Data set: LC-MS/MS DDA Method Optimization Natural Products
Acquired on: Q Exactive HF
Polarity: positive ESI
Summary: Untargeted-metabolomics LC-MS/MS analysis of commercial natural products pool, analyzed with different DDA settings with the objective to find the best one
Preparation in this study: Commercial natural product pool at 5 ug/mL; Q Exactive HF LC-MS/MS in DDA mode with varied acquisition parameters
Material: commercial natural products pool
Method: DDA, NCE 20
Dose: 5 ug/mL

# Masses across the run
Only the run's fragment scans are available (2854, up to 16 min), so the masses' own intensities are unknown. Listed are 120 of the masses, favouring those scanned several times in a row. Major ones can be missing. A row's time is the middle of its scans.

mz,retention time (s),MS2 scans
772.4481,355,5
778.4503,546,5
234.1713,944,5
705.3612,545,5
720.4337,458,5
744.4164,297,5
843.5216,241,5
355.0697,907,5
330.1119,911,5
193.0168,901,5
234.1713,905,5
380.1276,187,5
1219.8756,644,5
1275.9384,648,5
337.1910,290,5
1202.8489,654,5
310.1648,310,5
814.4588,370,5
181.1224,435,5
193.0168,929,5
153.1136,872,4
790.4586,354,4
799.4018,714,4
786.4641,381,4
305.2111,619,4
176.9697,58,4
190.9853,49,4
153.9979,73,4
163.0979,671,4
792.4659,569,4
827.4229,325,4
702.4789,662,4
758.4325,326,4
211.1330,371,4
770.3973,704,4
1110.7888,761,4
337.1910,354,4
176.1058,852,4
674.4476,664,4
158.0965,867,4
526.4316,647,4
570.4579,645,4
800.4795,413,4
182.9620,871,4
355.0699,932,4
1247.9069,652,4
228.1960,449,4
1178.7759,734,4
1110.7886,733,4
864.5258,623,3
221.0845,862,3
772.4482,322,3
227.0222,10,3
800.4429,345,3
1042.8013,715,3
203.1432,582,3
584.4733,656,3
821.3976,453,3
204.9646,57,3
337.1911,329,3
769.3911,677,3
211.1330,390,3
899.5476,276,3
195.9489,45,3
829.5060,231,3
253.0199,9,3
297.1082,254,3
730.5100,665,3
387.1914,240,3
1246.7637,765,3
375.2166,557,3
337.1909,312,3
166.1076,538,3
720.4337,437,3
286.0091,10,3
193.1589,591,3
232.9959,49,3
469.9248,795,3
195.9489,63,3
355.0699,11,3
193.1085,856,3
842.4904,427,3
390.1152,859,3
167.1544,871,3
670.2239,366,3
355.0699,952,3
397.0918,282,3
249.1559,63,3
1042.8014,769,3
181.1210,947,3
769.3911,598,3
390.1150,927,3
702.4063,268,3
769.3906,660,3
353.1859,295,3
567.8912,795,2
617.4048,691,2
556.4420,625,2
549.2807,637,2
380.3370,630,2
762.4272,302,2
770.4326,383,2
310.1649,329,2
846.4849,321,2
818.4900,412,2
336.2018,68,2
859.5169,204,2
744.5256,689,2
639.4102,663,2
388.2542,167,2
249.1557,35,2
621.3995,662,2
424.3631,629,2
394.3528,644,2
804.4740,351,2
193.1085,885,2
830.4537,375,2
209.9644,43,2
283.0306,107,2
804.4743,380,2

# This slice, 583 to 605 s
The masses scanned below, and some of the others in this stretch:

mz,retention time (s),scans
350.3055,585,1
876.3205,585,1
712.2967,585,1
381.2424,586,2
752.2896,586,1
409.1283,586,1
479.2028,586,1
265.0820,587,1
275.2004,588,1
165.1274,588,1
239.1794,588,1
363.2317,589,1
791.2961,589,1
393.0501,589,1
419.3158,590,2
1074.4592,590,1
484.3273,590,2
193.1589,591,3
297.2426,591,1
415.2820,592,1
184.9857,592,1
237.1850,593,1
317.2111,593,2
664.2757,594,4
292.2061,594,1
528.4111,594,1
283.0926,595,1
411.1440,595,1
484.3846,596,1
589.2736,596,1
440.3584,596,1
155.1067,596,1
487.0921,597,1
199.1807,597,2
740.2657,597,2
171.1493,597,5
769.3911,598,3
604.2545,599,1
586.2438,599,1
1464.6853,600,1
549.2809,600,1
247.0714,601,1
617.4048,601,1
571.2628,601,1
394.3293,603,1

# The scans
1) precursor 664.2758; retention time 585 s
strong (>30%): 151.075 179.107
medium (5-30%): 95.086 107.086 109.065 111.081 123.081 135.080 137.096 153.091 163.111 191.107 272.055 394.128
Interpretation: Ion formula C36H42NO11+; adduct and structure open.
Annotated peaks:
95.086 C7H11+
107.086 C8H11+
109.065 C7H9O+
111.081 C7H11O+
123.081 C8H11O+
135.080 C9H11O+
137.096 C9H13O+
151.075 C9H11O2+
153.091 C9H13O2+
163.111 C11H15O+
179.107 C11H15O2+
191.107 C12H15O2+
272.055 C14H10NO5+
394.128 C22H20NO6+

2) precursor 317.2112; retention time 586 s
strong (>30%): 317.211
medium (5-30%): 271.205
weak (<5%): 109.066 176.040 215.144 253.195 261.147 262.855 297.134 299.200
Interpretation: Likely formula C20H28O3 ([M+H]+, ion C20H29O3+).
Annotated peaks:
109.066 C7H9O+
215.144 C15H19O+
253.195 C19H25+
271.205 C19H27O+
299.200 C20H27O2+
317.211 C20H29O3+ precursor

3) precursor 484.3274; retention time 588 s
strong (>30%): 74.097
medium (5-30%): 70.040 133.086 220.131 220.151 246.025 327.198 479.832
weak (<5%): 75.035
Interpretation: Fragments with one fitting formula: 133.086 C6H13O3+, 70.040 C2H4N3+.

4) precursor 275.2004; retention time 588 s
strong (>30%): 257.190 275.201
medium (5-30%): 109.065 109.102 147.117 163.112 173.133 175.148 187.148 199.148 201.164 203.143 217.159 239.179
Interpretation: Ion formula C18H27O2+; adduct and structure open.
Annotated peaks:
109.065 C7H9O+
109.102 C8H13+
147.117 C11H15+
163.112 C11H15O+
173.133 C13H17+
175.148 C13H19+
187.148 C14H19+
199.148 C15H19+
201.164 C15H21+
203.143 C14H19O+
217.159 C15H21O+
239.179 C18H23+
257.190 C18H25O+
275.201 C18H27O2+ precursor

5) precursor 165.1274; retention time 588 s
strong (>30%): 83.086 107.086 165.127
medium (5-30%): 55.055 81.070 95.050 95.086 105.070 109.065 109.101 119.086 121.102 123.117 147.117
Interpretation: Ion formula C11H17O+; adduct and structure open.
Annotated peaks:
55.055 C4H7+
81.070 C6H9+
83.086 C6H11+
95.050 C6H7O+
95.086 C7H11+
105.070 C8H9+
107.086 C8H11+
109.065 C7H9O+
109.101 C8H13+
119.086 C9H11+
121.102 C9H13+
123.117 C9H15+
147.117 C11H15+
165.127 C11H17O+ precursor

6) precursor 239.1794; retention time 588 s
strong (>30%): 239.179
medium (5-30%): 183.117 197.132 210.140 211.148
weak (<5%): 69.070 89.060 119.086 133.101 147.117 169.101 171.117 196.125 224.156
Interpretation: Best ion formula, uncertain: C18H23+.
Annotated peaks:
69.070 C5H9+
119.086 C9H11+
133.101 C10H13+
169.101 C13H13+
183.117 C14H15+
197.132 C15H17+
210.140 C16H18+•
211.148 C16H19+
224.156 C17H20+•
239.179 C18H23+ precursor

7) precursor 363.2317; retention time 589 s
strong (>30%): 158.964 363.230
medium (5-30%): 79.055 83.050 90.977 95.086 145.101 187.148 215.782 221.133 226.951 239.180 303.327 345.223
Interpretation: Ion formula C25H31O2+; adduct and structure open. This ion alone may not settle the call.

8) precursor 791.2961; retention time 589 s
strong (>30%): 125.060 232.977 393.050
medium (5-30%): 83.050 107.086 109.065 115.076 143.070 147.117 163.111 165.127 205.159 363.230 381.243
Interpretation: Best ion formula, uncertain: C41H53Cl2O11+. This ion alone may not settle the call.
Annotated peaks:
83.050 C5H7O+
107.086 C8H11+
109.065 C7H9O+
115.076 C6H11O2+
125.060 C7H9O2+
143.070 C7H11O3+
147.117 C11H15+
163.111 C11H15O+
165.127 C11H17O+
205.159 C14H21O+
232.977 C9H7Cl2O3+
363.230 C19H36ClO4+
381.243 C25H33O3+
393.050 C16H19Cl2O7+

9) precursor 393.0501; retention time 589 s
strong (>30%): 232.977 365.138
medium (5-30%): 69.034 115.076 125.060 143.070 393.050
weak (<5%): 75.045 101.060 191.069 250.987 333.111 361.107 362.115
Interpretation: Likely formula C16H18Cl2O7 ([M+H]+, ion C16H19Cl2O7+).
Ranked candidates for C16H20Cl2O8 [M+H-H2O]+:
CCc1c(Cl)c(O)c(Cl)c(O)c1C(=O)OC1C(C)OC(O)C(OC)C1O 9%
CCc1c(Cl)c(O)c(Cl)c(O)c1C(=O)OC1C(O)C(C)OC(O)C1OC 5%
something else 86%
Annotated peaks:
69.034 C4H5O+
75.045 C3H7O2+
101.060 C5H9O2+
115.076 C6H11O2+
125.060 C7H9O2+
143.070 C7H11O3+
232.977 C9H7Cl2O3+
250.987 C9H9Cl2O4+
393.050 C16H19Cl2O7+ precursor

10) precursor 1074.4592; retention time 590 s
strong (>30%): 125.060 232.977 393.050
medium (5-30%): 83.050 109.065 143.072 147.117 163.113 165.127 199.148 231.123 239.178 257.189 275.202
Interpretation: [M+NH4]+ of C52H74Cl2O18; a weak lead is CCc1c(Cl)c(O)c(Cl)c(O)c1C(=O)OC1C(C)OC(OCC2=CC=CCC(O)C(C)=CC(CC)C(OC3OC(C)(C)C(O)C(OC(=O)C(C)C)C3O)C(C)=CC(C)=CCC(C(C)O)OC2=O)C(OC)C1O or something close to it.
Annotated peaks:
83.050 C5H7O+
109.065 C7H9O+
125.060 C7H9O2+
147.117 C11H15+
163.113 C11H15O+
165.127 C11H17O+
199.148 C15H19+
231.123 C11H19O5+
232.977 C9H7Cl2O3+
275.202 C18H27O2+
393.050 C16H19Cl2O7+

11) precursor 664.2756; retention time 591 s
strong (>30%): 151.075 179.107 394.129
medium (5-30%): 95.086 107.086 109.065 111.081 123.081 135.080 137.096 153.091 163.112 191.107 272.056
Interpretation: Ion formula C36H42NO11+; adduct and structure open.
Annotated peaks:
95.086 C7H11+
107.086 C8H11+
109.065 C7H9O+
111.081 C7H11O+
123.081 C8H11O+
135.080 C9H11O+
137.096 C9H13O+
151.075 C9H11O2+
153.091 C9H13O2+
163.112 C11H15O+
179.107 C11H15O2+
191.107 C12H15O2+
272.056 C14H10NO5+
394.129 C22H20NO6+

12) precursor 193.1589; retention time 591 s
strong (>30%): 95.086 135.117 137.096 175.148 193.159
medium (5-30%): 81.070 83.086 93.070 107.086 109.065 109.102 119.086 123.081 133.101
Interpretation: Likely formula C13H20O ([M+H]+, ion C13H21O+).
Ranked candidates for C13H20O [M+H]+:
beta-ionone, CC(=O)C=CC1=C(C)CCCC1(C)C 24%
something else 76%
Annotated peaks:
81.070 C6H9+
83.086 C6H11+
93.070 C7H9+
95.086 C7H11+
107.086 C8H11+
109.065 C7H9O+
109.102 C8H13+
119.086 C9H11+
123.081 C8H11O+
133.101 C10H13+
135.117 C10H15+
137.096 C9H13O+
175.148 C13H19+
193.159 C13H21O+ precursor

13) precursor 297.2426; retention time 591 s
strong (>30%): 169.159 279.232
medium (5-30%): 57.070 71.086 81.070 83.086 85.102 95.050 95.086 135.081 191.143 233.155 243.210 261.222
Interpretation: Ion formula C18H33O3+; adduct and structure open.
Annotated peaks:
57.070 C4H9+
71.086 C5H11+
81.070 C6H9+
83.086 C6H11+
85.102 C6H13+
95.050 C6H7O+
95.086 C7H11+
135.081 C9H11O+
169.159 C11H21O+
243.210 C18H27+
261.222 C18H29O+
279.232 C18H31O2+

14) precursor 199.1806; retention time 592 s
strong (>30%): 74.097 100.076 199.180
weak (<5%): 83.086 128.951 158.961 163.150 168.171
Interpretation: Likely formula C11H22N2O ([M+H]+, ion C11H23N2O+). Class: Organic carbonic acids and derivatives.
Ranked candidates for C11H22N2O [M+H]+:
3-cyclohexyl-1,1-diethylurea, CCN(CC)C(=O)NC1CCCCC1 20%
something else 80%
Annotated peaks:
74.097 C4H12N+
100.076 C5H10NO+
199.180 C11H23N2O+ precursor

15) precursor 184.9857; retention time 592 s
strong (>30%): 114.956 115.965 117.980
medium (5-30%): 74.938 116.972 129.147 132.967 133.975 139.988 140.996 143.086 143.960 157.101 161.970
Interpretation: Reads as inorganic or metal-containing ion.

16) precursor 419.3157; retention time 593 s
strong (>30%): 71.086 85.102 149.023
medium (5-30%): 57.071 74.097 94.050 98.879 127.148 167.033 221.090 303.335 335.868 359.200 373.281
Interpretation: Likely formula C26H42O4 ([M+H]+, ion C26H43O4+). Class: Benzene and substituted derivatives.
Annotated peaks:
57.071 C4H9+
71.086 C5H11+
85.102 C6H13+
127.148 C9H19+
149.023 C8H5O3+
167.033 C8H7O4+

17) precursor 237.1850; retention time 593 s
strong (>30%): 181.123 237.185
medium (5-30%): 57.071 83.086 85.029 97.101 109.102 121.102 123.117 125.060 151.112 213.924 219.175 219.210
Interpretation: Likely formula C15H24O2 ([M+H]+, ion C15H25O2+).
Annotated peaks:
57.071 C4H9+
83.086 C6H11+
85.029 C4H5O2+
97.101 C7H13+
109.102 C8H13+
121.102 C9H13+
123.117 C9H15+
125.060 C7H9O2+
151.112 C10H15O+
181.123 C11H17O2+
219.175 C15H23O+
237.185 C15H25O2+ precursor

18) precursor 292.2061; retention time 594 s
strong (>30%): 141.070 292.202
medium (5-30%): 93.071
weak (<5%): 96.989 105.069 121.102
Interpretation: Ion formula C21H26N+; adduct and structure open. Class: Naphthalenes.
Annotated peaks:
93.071 C7H9+
121.102 C9H13+
141.070 C11H9+

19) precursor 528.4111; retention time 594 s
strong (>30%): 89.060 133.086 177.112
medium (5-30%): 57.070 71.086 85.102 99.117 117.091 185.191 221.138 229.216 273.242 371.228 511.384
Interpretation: Likely CCCCCCCCCCOCCOCCOCCOCCOCCOCCOCCOCCO or a close isomer (C26H54O9, [M+NH4]+). Class: Organooxygen compounds.
Annotated peaks:
57.070 C4H9+
71.086 C5H11+
85.102 C6H13+
89.060 C4H9O2+
99.117 C7H15+
117.091 C6H13O2+
133.086 C6H13O3+
177.112 C8H17O4+
185.191 C12H25O+
221.138 C10H21O5+
229.216 C14H29O2+
273.242 C16H33O3+
371.228 C16H35O9+
511.384 C26H55O9+

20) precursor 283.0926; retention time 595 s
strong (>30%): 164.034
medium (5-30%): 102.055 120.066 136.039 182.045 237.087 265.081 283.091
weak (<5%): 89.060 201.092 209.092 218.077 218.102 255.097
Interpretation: [M+H]+ of C12H14N2O6; a weak lead is N-(3-formamido-2-hydroxybenzoyl)-l-threonine, CC(O)C(NC(=O)c1cccc(NC=O)c1O)C(=O)O or something close to it. Class: Benzene and substituted derivatives.
Ranked candidates for C12H14N2O6 [M+H]+:
N-(3-formamido-2-hydroxybenzoyl)-l-threonine, CC(O)C(NC(=O)c1cccc(NC=O)c1O)C(=O)O 29%
COC(=O)C(CO)NC(=O)c1cccc(NC=O)c1O 11%
CC(OC(=O)c1cccc(NC=O)c1O)C(N)C(=O)O (in silico) 4%
something else 56%
Annotated peaks:
102.055 C4H8NO2+
120.066 C4H10NO3+
136.039 C7H6NO2+
164.034 C8H6NO3+
182.045 C8H8NO4+
237.087 C11H13N2O4+
265.081 C12H13N2O5+
283.091 C12H15N2O6+ precursor

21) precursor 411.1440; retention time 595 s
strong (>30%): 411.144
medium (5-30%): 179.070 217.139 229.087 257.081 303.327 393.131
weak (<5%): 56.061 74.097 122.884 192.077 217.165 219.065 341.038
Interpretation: Likely formula C23H22O7 ([M+H]+, ion C23H23O7+).

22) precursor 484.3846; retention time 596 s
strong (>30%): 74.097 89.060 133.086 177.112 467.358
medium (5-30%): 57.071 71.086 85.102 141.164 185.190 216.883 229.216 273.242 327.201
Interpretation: Ion formula C24H54NO8+; adduct and structure open. Class: Organooxygen compounds.
Annotated peaks:
57.071 C4H9+
71.086 C5H11+
85.102 C6H13+
89.060 C4H9O2+
133.086 C6H13O3+
141.164 C10H21+
177.112 C8H17O4+
185.190 C12H25O+
229.216 C14H29O2+
327.201 C14H31O8+
467.358 C24H51O8+

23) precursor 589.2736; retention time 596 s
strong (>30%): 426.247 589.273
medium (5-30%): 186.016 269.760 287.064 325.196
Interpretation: Ion formula C28H42N2NaO10+; adduct and structure open. This ion alone may not settle the call.
Annotated peaks:
186.016 C8H5NNaO3+
287.064 C12H12N2NaO5+
325.196 C25H25+
426.247 C20H37NNaO7+
589.273 C28H42N2NaO10+ precursor

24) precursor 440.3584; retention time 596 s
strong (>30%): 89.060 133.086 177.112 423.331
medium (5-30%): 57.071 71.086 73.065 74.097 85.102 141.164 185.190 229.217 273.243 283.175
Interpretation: Likely formula C22H46O7 ([M+NH4]+, ion C22H50NO7+). Class: Organooxygen compounds.
Ranked candidates for C22H46O7 [M+NH4]+:
CCCCCCCCCCOCCOCCOCCOCCOCCOCCO 45%
CC(C)CCCCCCCOCCOCCOCCOCCOCCOCCO 6%
something else 49%
Annotated peaks:
57.071 C4H9+
71.086 C5H11+
73.065 C4H9O+
85.102 C6H13+
89.060 C4H9O2+
133.086 C6H13O3+
141.164 C10H21+
177.112 C8H17O4+
185.190 C12H25O+
229.217 C14H29O2+
283.175 C12H27O7+
423.331 C22H47O7+

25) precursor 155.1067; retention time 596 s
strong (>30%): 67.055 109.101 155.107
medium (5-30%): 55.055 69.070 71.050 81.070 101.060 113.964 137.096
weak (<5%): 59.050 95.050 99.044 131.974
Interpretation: Likely formula C9H14O2 ([M+H]+, ion C9H15O2+).
Annotated peaks:
55.055 C4H7+
59.050 C3H7O+
67.055 C5H7+
69.070 C5H9+
71.050 C4H7O+
81.070 C6H9+
95.050 C6H7O+
99.044 C5H7O2+
101.060 C5H9O2+
109.101 C8H13+
137.096 C9H13O+
155.107 C9H15O2+ precursor

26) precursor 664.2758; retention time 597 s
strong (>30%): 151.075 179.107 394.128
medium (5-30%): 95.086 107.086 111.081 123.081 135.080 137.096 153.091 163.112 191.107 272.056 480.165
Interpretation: Ion formula C36H42NO11+; adduct and structure open.
Annotated peaks:
95.086 C7H11+
107.086 C8H11+
111.081 C7H11O+
123.081 C8H11O+
135.080 C9H11O+
137.096 C9H13O+
151.075 C9H11O2+
153.091 C9H13O2+
163.112 C11H15O+
179.107 C11H15O2+
191.107 C12H15O2+
272.056 C14H10NO5+
394.128 C22H20NO6+
480.165 C26H26NO8+

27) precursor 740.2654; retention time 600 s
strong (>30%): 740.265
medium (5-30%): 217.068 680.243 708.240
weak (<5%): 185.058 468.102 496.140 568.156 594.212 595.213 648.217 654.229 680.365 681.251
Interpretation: Neutral losses: CH4O to 708.240, C2H4O2 to 680.243. Formula candidates: C32H48NNaO15P+ 0.19.

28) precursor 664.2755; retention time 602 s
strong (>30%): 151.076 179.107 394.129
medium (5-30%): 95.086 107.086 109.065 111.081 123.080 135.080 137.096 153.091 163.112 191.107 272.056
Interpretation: Ion formula C36H42NO11+; adduct and structure open.
Annotated peaks:
95.086 C7H11+
107.086 C8H11+
109.065 C7H9O+
111.081 C7H11O+
123.080 C8H11O+
135.080 C9H11O+
137.096 C9H13O+
151.076 C9H11O2+
153.091 C9H13O2+
163.112 C11H15O+
179.107 C11H15O2+
191.107 C12H15O2+
272.056 C14H10NO5+
394.129 C22H20NO6+

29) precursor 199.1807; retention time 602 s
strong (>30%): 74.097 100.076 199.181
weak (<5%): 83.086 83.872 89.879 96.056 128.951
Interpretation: Likely formula C11H22N2O ([M+H]+, ion C11H23N2O+). Class: Organic carbonic acids and derivatives.
Ranked candidates for C11H22N2O [M+H]+:
3-cyclohexyl-1,1-diethylurea, CCN(CC)C(=O)NC1CCCCC1 20%
something else 80%
Annotated peaks:
74.097 C4H12N+
83.086 C6H11+
100.076 C5H10NO+
199.181 C11H23N2O+ precursor

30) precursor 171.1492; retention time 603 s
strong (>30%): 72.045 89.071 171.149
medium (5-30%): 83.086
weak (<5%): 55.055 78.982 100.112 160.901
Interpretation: Likely formula C9H18N2O ([M+H]+, ion C9H19N2O+).
Ranked candidates for C9H18N2O [M+H]+:
3-Cyclohexyl-1,1-dimethylurea, CN(C)C(=O)NC1CCCCC1 15%
something else 85%
Annotated peaks:
72.045 C3H6NO+
83.086 C6H11+
89.071 C3H9N2O+
100.112 C6H14N+
171.149 C9H19N2O+ precursor

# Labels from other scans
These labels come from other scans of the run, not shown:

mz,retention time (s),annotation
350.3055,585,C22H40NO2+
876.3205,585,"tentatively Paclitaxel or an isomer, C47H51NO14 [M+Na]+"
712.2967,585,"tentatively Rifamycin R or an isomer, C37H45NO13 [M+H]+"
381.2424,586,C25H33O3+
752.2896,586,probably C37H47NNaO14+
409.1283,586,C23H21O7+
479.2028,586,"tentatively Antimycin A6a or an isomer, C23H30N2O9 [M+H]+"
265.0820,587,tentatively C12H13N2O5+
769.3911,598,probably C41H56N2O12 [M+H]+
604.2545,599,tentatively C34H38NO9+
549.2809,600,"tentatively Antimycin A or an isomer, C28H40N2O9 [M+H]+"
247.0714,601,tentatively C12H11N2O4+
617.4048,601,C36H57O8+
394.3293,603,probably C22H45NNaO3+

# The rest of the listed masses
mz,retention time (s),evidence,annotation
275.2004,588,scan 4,C18H27O2+
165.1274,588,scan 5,C11H17O+
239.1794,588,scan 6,tentatively C18H23+
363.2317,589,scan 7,probably C25H31O2+
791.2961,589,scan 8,tentatively C41H53Cl2O11+
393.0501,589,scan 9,probably C16H18Cl2O7 [M+H]+
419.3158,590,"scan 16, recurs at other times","probably C26H42O4 [M+H]+ (perhaps background, or a peak's tail)"
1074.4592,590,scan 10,"tentatively CCc1c(Cl)c(O)c(Cl)c(O)c1C(=O)OC1C(C)OC(OCC2=CC=CCC(O)C(C)=CC(CC)C(OC3OC(C)(C)C(O)C(OC(=O)C(C)C)C3O)C(C)=CC(C)=CCC(C(C)O)OC2=O)C(OC)C1O or an isomer, C52H74Cl2O18 [M+NH4]+"
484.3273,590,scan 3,unlabelled
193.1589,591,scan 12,probably C13H20O [M+H]+
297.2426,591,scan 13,C18H33O3+
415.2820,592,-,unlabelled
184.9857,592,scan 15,probably an inorganic or metal-containing ion
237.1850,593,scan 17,probably C15H24O2 [M+H]+
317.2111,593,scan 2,probably C20H28O3 [M+H]+
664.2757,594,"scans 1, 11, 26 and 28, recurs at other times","C36H42NO11+ (perhaps background, or a peak's tail)"
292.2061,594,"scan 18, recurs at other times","C21H26N+ (perhaps background, or a peak's tail)"
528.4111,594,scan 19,"likely CCCCCCCCCCOCCOCCOCCOCCOCCOCCOCCOCCO or an isomer, C26H54O9 [M+NH4]+, usually a lab contaminant"
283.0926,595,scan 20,"tentatively N-(3-formamido-2-hydroxybenzoyl)-l-threonine or an isomer, C12H14N2O6 [M+H]+"
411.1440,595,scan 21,probably C23H22O7 [M+H]+
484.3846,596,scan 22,C24H54NO8+
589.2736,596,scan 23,probably C28H42N2NaO10+
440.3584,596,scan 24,probably C22H46O7 [M+NH4]+
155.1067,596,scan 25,probably C9H14O2 [M+H]+
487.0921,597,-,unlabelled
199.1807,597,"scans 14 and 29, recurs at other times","probably C11H22N2O [M+H]+ (perhaps background, or a peak's tail)"
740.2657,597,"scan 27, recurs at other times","unlabelled (perhaps background, or a peak's tail)"
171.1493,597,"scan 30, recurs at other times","probably C9H18N2O [M+H]+ (perhaps background, or a peak's tail)"
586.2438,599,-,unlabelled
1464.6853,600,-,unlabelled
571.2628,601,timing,probably [M+Na]+ of the molecule that gives 549.2809 (tentatively Antimycin A or an isomer)

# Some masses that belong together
- At 600 s, 2 masses probably come from one molecule, tentatively Antimycin A or an isomer (C28H40N2O9): 549.2809 [M+H]+ and 571.2628 [M+Na]+.